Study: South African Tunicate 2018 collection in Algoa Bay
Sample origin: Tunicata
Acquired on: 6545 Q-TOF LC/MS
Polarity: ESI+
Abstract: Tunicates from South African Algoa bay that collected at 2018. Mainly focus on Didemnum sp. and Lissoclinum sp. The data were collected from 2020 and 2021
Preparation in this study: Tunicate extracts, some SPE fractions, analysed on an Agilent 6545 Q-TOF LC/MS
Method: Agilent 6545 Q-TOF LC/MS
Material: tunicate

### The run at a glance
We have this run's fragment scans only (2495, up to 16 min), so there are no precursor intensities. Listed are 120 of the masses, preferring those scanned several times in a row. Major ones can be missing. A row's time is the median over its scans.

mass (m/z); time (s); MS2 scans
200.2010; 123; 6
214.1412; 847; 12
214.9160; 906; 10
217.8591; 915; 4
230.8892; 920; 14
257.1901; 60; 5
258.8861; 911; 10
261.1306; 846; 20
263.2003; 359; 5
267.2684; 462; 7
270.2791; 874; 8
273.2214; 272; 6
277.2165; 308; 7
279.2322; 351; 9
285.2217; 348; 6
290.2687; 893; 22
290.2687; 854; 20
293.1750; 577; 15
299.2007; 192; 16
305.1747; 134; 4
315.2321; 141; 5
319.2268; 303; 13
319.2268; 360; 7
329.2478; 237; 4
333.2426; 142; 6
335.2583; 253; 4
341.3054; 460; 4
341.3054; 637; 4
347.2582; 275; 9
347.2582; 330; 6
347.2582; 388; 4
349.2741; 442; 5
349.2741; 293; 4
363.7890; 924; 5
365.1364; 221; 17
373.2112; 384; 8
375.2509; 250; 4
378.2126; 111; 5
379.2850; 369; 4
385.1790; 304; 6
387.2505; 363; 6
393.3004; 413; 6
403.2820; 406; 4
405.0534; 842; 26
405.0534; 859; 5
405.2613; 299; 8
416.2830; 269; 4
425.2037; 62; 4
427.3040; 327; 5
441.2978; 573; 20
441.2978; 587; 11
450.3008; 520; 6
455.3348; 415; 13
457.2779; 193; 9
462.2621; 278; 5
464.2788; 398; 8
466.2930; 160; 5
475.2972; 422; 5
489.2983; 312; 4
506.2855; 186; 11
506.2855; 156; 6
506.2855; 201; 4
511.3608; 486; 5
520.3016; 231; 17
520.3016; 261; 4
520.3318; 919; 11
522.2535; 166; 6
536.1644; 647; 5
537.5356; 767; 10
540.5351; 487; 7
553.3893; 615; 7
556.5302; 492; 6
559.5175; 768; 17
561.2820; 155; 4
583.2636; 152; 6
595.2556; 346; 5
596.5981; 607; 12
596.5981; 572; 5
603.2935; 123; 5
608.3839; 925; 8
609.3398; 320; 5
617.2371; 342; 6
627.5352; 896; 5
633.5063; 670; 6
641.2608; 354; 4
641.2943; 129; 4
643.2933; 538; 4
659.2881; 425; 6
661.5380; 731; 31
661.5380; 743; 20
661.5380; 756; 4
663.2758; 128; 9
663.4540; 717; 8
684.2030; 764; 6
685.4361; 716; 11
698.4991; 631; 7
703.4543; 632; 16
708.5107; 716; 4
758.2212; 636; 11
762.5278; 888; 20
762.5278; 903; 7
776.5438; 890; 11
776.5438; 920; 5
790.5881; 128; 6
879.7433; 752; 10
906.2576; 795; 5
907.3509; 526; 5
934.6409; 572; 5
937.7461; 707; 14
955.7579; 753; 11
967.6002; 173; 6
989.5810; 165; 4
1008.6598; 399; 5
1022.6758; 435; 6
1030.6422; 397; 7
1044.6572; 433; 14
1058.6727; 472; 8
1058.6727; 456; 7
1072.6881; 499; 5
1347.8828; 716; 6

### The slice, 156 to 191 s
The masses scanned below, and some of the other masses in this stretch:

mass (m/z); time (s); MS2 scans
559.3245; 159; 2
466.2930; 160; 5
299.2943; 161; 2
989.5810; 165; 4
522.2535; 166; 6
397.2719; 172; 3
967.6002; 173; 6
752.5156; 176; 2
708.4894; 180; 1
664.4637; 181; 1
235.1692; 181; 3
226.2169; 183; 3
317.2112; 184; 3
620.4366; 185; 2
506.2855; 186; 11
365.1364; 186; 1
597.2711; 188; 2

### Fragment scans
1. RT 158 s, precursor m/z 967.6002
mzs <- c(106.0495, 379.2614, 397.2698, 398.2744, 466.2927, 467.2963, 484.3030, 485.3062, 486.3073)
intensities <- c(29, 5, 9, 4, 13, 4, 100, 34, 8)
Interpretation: Tentatively the lipid LPS O-16:0 (C22H46NO8P, [2M+H]+). This ion alone may not settle the call. Estimated probability 0.57.
Assigned peaks: 106.0495: C3H8NO3+

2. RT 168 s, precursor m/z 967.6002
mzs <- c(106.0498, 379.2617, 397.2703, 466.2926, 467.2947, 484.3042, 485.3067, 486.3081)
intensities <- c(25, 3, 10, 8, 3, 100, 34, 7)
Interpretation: Tentatively the lipid LPS O-16:0 (C22H46NO8P, [2M+H]+). This ion alone may not settle the call. Estimated probability 0.62.
Assigned peaks: 106.0498: C3H8NO3+

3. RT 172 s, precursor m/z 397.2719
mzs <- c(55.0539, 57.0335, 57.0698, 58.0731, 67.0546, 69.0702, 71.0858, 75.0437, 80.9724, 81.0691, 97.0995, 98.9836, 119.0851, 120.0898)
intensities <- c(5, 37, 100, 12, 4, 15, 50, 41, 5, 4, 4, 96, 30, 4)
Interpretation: Tentatively the lipid LPA O-16:0 (C19H41O6P, [M+H]+). Estimated probability 0.51.
Assigned peaks: 119.0851: C9H11+; 98.9836: H4O4P+; 81.0691: C6H9+; 75.0437: C3H7O2+; 71.0858: C5H11+; 69.0702: C5H9+; 57.0698: C4H9+; 57.0335: C3H5O+; 55.0539: C4H7+

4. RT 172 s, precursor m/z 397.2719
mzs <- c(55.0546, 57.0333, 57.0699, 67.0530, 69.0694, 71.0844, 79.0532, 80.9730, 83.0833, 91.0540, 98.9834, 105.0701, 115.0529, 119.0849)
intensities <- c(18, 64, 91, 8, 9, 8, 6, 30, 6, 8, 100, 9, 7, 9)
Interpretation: Tentatively the lipid LPA O-16:0 (C19H41O6P, [M+H]+). Estimated probability 0.66.
Assigned peaks: 119.0849: C9H11+; 105.0701: C8H9+; 98.9834: H4O4P+; 91.0540: C7H7+; 80.9730: H2O3P+; 69.0694: C5H9+; 57.0699: C4H9+; 57.0333: C3H5O+; 55.0546: C4H7+

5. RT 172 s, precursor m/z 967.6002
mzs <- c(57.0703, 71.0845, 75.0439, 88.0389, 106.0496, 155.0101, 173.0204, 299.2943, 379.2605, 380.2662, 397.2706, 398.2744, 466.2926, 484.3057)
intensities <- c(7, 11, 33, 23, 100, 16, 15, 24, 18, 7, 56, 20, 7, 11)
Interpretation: Tentatively the lipid LPS O-16:0 (C22H46NO8P, [2M+H]+). This ion alone may not settle the call. Estimated probability 0.53.
Assigned peaks: 299.2943: C19H39O2+; 173.0204: C3H10O6P+; 155.0101: C3H8O5P+; 106.0496: C3H8NO3+; 88.0389: C3H6NO2+; 75.0439: C3H7O2+; 71.0845: C5H11+; 57.0703: C4H9+

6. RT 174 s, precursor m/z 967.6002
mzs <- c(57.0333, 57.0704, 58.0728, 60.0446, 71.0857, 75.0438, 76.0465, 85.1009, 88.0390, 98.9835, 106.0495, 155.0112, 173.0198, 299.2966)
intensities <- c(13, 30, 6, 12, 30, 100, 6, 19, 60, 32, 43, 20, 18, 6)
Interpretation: Tentatively the lipid LPS O-16:0 (C22H46NO8P, [2M+H]+). This ion alone may not settle the call. Estimated probability 0.65.
Assigned peaks: 173.0198: C5H5N2O5+; 155.0112: C3H8O5P+; 106.0495: C3H8NO3+; 98.9835: H4O4P+; 88.0390: C3H6NO2+; 85.1009: C6H13+; 75.0438: C3H7O2+; 71.0857: C5H11+; 60.0446: C2H6NO+; 57.0704: C4H9+; 57.0333: C3H5O+

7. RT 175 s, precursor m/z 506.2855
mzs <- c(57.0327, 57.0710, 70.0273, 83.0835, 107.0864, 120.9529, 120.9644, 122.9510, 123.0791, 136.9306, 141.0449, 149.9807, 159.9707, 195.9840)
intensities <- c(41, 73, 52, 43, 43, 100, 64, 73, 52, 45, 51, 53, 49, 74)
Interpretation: The ion is C22H46NNaO8P+. This scan alone may not settle the call.

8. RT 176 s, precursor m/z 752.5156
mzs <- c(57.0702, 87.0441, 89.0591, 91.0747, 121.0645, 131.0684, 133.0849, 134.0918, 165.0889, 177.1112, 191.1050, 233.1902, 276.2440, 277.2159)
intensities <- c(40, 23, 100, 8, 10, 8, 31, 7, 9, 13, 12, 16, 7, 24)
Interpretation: [M+NH4]+ of C38H70O13, probably CC(C)(C)CC(C)(C)c1ccc(OCCOCCOCCOCCOCCOCCOCCOCCOCCOCCOCCOCCO)cc1. Estimated probability 0.72. Class: Benzene and substituted derivatives.
Ranked candidates for C38H70O13 [M+NH4]+: 0.72 CC(C)(C)CC(C)(C)c1ccc(OCCOCCOCCOCCOCCOCCOCCOCCOCCOCCOCCOCCO)cc1; 0.04 CCCCCCCCc1ccc(OCCOCCOCCOCCOCCOCCOCCOCCOCCOCCOCCOCCO)cc1; 0.24 other
Assigned peaks: 277.2159: C18H29O2+; 233.1902: C16H25O+; 177.1112: C8H17O4+; 133.0849: C6H13O3+; 121.0645: C8H9O+; 91.0747: C4H11O2+; 89.0591: C4H9O2+; 87.0441: C4H7O2+; 57.0702: C4H9+

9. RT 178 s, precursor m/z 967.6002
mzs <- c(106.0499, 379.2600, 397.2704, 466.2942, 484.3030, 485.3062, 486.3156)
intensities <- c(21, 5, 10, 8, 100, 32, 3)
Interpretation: Probably LPS O-16:0, C22H46NO8P, as [2M+H]+. This ion alone may not settle the call. Estimated probability 0.76.
Assigned peaks: 106.0499: C3H8NO3+

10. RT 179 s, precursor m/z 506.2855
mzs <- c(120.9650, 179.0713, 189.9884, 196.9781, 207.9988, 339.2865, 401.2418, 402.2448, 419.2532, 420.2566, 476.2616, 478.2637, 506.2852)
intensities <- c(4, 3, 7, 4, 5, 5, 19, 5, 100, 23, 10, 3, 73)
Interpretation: Probably LPS O-16:0, C22H46NO8P, as [M+Na]+. Estimated probability 0.85.
Assigned peaks: 506.2852: precursor; 401.2418: C19H39NaO5P+; 339.2865: C19H40NaO3+; 207.9988: C3H8NNaO6P+; 189.9884: C3H6NNaO5P+

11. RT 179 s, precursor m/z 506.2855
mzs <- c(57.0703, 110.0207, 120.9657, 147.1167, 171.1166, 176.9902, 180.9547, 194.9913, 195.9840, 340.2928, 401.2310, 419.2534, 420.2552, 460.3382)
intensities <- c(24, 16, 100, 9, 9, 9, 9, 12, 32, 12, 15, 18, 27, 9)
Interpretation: The ion is C22H46NNaO8P+. This scan alone may not settle the call.

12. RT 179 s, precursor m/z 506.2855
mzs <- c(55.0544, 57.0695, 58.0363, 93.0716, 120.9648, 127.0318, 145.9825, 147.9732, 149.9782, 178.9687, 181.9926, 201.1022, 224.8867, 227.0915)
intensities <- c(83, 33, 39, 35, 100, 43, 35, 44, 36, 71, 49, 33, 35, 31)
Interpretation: The ion is C22H46NNaO8P+. This scan alone may not settle the call.

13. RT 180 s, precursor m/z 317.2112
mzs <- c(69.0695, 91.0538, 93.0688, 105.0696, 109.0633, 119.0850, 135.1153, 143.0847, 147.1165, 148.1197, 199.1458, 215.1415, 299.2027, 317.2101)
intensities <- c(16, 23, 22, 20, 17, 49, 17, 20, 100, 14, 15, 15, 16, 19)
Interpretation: The ion is C20H29O3+. Estimated probability 1.00.
Assigned peaks: 317.2101: precursor; 147.1165: C11H15+; 143.0847: C11H11+; 119.0850: C9H11+; 105.0696: C8H9+; 91.0538: C7H7+; 69.0695: C5H9+

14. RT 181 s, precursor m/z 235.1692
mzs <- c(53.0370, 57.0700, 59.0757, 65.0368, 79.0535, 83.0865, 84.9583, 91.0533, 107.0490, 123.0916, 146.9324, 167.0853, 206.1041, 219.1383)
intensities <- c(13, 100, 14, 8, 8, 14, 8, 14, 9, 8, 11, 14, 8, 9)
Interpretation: Ion C15H23O2+, likely [M+H]+ of C15H22O2; structure open. Estimated probability 0.81.
Ranked candidates for C15H22O2 [M+H]+: 0.17 3,5-Ditert-butyl-4-hydroxybenzaldehyde, CC(C)(C)c1cc(C=O)cc(C(C)(C)C)c1O; 0.07 3,5-Di-tert-butylsalicylaldehyde, CC(C)(C)c1cc(C=O)c(O)c(C(C)(C)C)c1; 0.03 Deca-4,6-diyn-1-yl 3-methylbutanoate, CCCC#CC#CCCCOC(=O)CC(C)C; 0.73 other
Assigned peaks: 219.1383: C14H19O2+ (loss of CH4); 107.0490: C7H7O+; 91.0533: C7H7+; 79.0535: C6H7+; 57.0700: C4H9+

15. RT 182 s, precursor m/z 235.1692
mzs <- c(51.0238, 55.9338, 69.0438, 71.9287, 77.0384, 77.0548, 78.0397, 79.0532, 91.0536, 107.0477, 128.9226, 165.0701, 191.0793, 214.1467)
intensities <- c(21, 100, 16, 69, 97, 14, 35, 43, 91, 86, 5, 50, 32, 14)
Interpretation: Ion C15H23O2+, likely [M+H]+ of C15H22O2; structure open.

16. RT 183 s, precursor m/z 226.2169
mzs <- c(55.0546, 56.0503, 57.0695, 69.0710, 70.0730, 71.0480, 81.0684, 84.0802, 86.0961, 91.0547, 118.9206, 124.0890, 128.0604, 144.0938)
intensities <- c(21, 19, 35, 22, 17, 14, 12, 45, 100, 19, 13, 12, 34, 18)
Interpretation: Tentative composition C14H28NO+. Estimated probability 0.84.
Ranked candidates for C14H27NO [M+H]+: 0.10 1-piperidin-1-ylnonan-1-one, CCCCCCCCC(=O)N1CCCCC1; 0.90 other
Assigned peaks: 91.0547: C7H7+; 86.0961: C5H12N+; 84.0802: C5H10N+; 57.0695: C4H9+; 56.0503: C3H6N+; 55.0546: C4H7+

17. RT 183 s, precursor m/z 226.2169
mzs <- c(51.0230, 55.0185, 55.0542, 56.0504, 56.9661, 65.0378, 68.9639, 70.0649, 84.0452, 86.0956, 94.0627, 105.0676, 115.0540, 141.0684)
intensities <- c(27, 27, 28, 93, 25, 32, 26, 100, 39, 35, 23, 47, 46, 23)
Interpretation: Tentative composition C14H28NO+. Estimated probability 0.80.
Assigned peaks: 86.0956: C5H12N+; 84.0452: C4H6NO+; 70.0649: C4H8N+; 65.0378: C5H5+; 56.0504: C3H6N+; 55.0542: C4H7+; 55.0185: C3H3O+; 51.0230: C4H3+

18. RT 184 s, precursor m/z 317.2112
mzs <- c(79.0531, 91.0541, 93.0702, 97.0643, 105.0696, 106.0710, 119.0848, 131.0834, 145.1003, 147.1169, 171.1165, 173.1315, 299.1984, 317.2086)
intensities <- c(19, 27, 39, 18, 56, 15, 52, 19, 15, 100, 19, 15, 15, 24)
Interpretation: The ion is C20H29O3+. Estimated probability 1.00.
Assigned peaks: 317.2086: precursor; 173.1315: C13H17+; 171.1165: C13H15+; 147.1169: C11H15+; 145.1003: C11H13+; 119.0848: C9H11+; 105.0696: C8H9+; 97.0643: C6H9O+; 93.0702: C7H9+; 91.0541: C7H7+

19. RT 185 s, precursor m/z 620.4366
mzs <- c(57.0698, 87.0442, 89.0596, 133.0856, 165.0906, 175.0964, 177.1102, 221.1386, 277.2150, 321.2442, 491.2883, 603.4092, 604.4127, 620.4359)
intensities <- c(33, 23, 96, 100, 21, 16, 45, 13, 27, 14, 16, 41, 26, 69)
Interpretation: Ion C32H62NO10+, likely [M+NH4]+ of C32H58O10; structure open. Estimated probability 0.95.
Ranked candidates for C32H58O10 [M+NH4]+: 0.48 Igepal CA, CC(C)(C)CC(C)(C)c1ccc(OCCOCCOCCOCCOCCOCCOCCOCCOCCO)cc1; 0.10 CCCCCCCCc1ccc(OCCOCCOCCOCCOCCOCCOCCOCCOCCO)cc1; 0.42 other
Assigned peaks: 620.4359: precursor; 603.4092: C32H59O10+ (loss of NH3); 321.2442: C23H31N+•; 277.2150: C18H29O2+; 221.1386: C10H21O5+; 175.0964: C8H15O4+; 165.0906: C10H13O2+; 133.0856: C6H13O3+; 89.0596: C4H9O2+; 87.0442: C4H7O2+; 57.0698: C4H9+

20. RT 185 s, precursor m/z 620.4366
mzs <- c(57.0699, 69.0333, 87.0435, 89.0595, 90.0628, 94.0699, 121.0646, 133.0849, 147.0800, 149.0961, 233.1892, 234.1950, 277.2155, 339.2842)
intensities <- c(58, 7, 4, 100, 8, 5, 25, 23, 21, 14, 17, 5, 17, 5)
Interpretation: [M+NH4]+ of C32H58O10; a weak lead is CCCCCCCCc1ccc(OCCOCCOCCOCCOCCOCCOCCOCCOCCO)cc1 or something close to it. Estimated probability 0.52.
Assigned peaks: 277.2155: C18H29O2+; 233.1892: C16H25O+; 149.0961: C10H13O+; 147.0800: C10H11O+; 133.0849: C6H13O3+; 121.0646: C8H9O+; 89.0595: C4H9O2+; 87.0435: C4H7O2+; 69.0333: C4H5O+; 57.0699: C4H9+

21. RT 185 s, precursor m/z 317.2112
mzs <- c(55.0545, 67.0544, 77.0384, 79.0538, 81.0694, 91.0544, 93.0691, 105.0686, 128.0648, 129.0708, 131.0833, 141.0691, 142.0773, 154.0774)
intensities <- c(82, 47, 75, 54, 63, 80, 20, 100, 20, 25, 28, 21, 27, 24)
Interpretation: Ion C20H29O3+, likely [M+H]+ of C20H28O3; structure open. Estimated probability 0.89.
Assigned peaks: 154.0774: C12H10+•; 142.0773: C11H10+•; 141.0691: C11H9+; 129.0708: C10H9+; 93.0691: C7H9+; 91.0544: C7H7+; 81.0694: C6H9+; 79.0538: C6H7+; 77.0384: C6H5+; 67.0544: C5H7+; 55.0545: C4H7+

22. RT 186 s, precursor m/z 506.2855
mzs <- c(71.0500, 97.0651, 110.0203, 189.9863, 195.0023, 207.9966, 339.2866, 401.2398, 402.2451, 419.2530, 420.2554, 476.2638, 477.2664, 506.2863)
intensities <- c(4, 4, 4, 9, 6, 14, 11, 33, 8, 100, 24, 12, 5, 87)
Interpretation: Probably LPS O-16:0, C22H46NO8P, as [M+Na]+. Estimated probability 0.83.
Assigned peaks: 506.2863: precursor; 419.2530: C19H41NaO6P+ (loss of C3H5NO2); 339.2866: C19H40NaO3+; 195.0023: C3H9NaO6P+

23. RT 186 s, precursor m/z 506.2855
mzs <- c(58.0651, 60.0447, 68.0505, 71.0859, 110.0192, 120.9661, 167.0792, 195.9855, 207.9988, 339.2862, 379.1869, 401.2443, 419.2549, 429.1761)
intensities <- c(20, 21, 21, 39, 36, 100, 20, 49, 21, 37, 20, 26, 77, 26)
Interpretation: The ion is C22H46NNaO8P+. This scan alone may not settle the call. Estimated probability 0.98.
Assigned peaks: 339.2862: C19H40NaO3+; 207.9988: C3H8NNaO6P+; 71.0859: C5H11+; 60.0447: C2H6NO+; 58.0651: C3H8N+

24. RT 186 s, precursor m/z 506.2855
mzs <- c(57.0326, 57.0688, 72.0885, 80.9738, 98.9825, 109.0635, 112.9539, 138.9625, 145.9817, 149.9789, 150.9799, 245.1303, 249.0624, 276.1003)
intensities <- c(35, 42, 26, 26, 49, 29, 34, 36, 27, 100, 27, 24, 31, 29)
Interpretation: The ion is C22H46NNaO8P+. This scan alone may not settle the call.

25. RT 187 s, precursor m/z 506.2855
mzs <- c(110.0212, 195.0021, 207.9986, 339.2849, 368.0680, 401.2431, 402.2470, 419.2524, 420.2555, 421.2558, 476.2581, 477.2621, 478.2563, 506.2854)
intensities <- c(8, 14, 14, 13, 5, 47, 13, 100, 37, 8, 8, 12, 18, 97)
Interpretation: Probably LPS O-16:0, C22H46NO8P, as [M+Na]+. Estimated probability 0.82.
Assigned peaks: 506.2854: precursor; 478.2563: C20H42NNaO8P+ (loss of C2H4); 419.2524: C19H41NaO6P+ (loss of C3H5NO2); 339.2849: C19H40NaO3+; 207.9986: C3H8NNaO6P+; 195.0021: C3H9NaO6P+; 110.0212: C3H5NNaO2+

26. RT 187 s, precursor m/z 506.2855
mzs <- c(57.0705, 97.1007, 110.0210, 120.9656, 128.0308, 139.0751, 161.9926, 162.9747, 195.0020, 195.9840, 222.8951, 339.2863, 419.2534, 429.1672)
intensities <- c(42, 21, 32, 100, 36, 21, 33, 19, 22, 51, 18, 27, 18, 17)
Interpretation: The ion is C22H46NNaO8P+. This scan alone may not settle the call. Estimated probability 0.98.
Assigned peaks: 339.2863: C19H40NaO3+; 195.0020: C3H9NaO6P+; 161.9926: C2H6NNaO4P+; 139.0751: C8H11O2+; 128.0308: C3H7NNaO3+; 110.0210: C3H5NNaO2+; 97.1007: C7H13+; 57.0705: C4H9+

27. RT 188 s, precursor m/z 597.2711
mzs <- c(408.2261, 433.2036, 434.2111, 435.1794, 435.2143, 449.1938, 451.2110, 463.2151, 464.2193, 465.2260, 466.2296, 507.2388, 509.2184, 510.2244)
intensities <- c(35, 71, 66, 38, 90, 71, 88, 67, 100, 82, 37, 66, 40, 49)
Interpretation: Precursor loses C6H10O4 to 451.2110.

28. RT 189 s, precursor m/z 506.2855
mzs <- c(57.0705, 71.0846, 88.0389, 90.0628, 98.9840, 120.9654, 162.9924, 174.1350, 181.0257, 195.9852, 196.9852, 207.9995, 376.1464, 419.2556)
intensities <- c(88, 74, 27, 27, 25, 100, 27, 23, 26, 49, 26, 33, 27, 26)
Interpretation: The ion is C22H46NNaO8P+. This scan alone may not settle the call.

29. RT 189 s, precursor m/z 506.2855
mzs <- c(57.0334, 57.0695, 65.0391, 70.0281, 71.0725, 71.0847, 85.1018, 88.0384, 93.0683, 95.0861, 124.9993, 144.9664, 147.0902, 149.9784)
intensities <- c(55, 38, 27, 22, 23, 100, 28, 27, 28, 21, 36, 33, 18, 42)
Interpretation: Probably LPS O-16:0, C22H46NO8P, as [M+Na]+. This scan alone may not settle the call. Estimated probability 0.80.
Assigned peaks: 144.9664: C2H3NaO4P+; 95.0861: C7H11+; 88.0384: C3H6NO2+; 85.1018: C6H13+; 71.0847: C5H11+; 70.0281: C3H4NO+; 65.0391: C5H5+; 57.0695: C4H9+; 57.0334: C3H5O+

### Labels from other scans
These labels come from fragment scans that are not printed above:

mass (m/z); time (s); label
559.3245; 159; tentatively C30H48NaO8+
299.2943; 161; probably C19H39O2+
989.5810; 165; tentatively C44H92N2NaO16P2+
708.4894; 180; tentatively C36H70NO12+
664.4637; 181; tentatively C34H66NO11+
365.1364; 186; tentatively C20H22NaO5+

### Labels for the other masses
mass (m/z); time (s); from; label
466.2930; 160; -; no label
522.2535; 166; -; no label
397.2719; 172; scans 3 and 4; tentatively LPA O-16:0, C19H41O6P [M+H]+
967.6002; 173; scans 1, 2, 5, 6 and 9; likely LPS O-16:0, C22H46NO8P [2M+H]+
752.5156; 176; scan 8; likely CC(C)(C)CC(C)(C)c1ccc(OCCOCCOCCOCCOCCOCCOCCOCCOCCOCCOCCOCCO)cc1, C38H70O13 [M+NH4]+, usually a lab contaminant
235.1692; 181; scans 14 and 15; probably C15H22O2 [M+H]+
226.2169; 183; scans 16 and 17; tentatively C14H28NO+
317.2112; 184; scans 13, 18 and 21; probably C20H28O3 [M+H]+
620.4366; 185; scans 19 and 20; tentatively CCCCCCCCc1ccc(OCCOCCOCCOCCOCCOCCOCCOCCOCCO)cc1 or an isomer, C32H58O10 [M+NH4]+, usually a lab contaminant
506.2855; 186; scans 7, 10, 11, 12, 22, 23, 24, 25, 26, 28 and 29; likely LPS O-16:0, C22H46NO8P [M+Na]+
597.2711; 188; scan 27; no label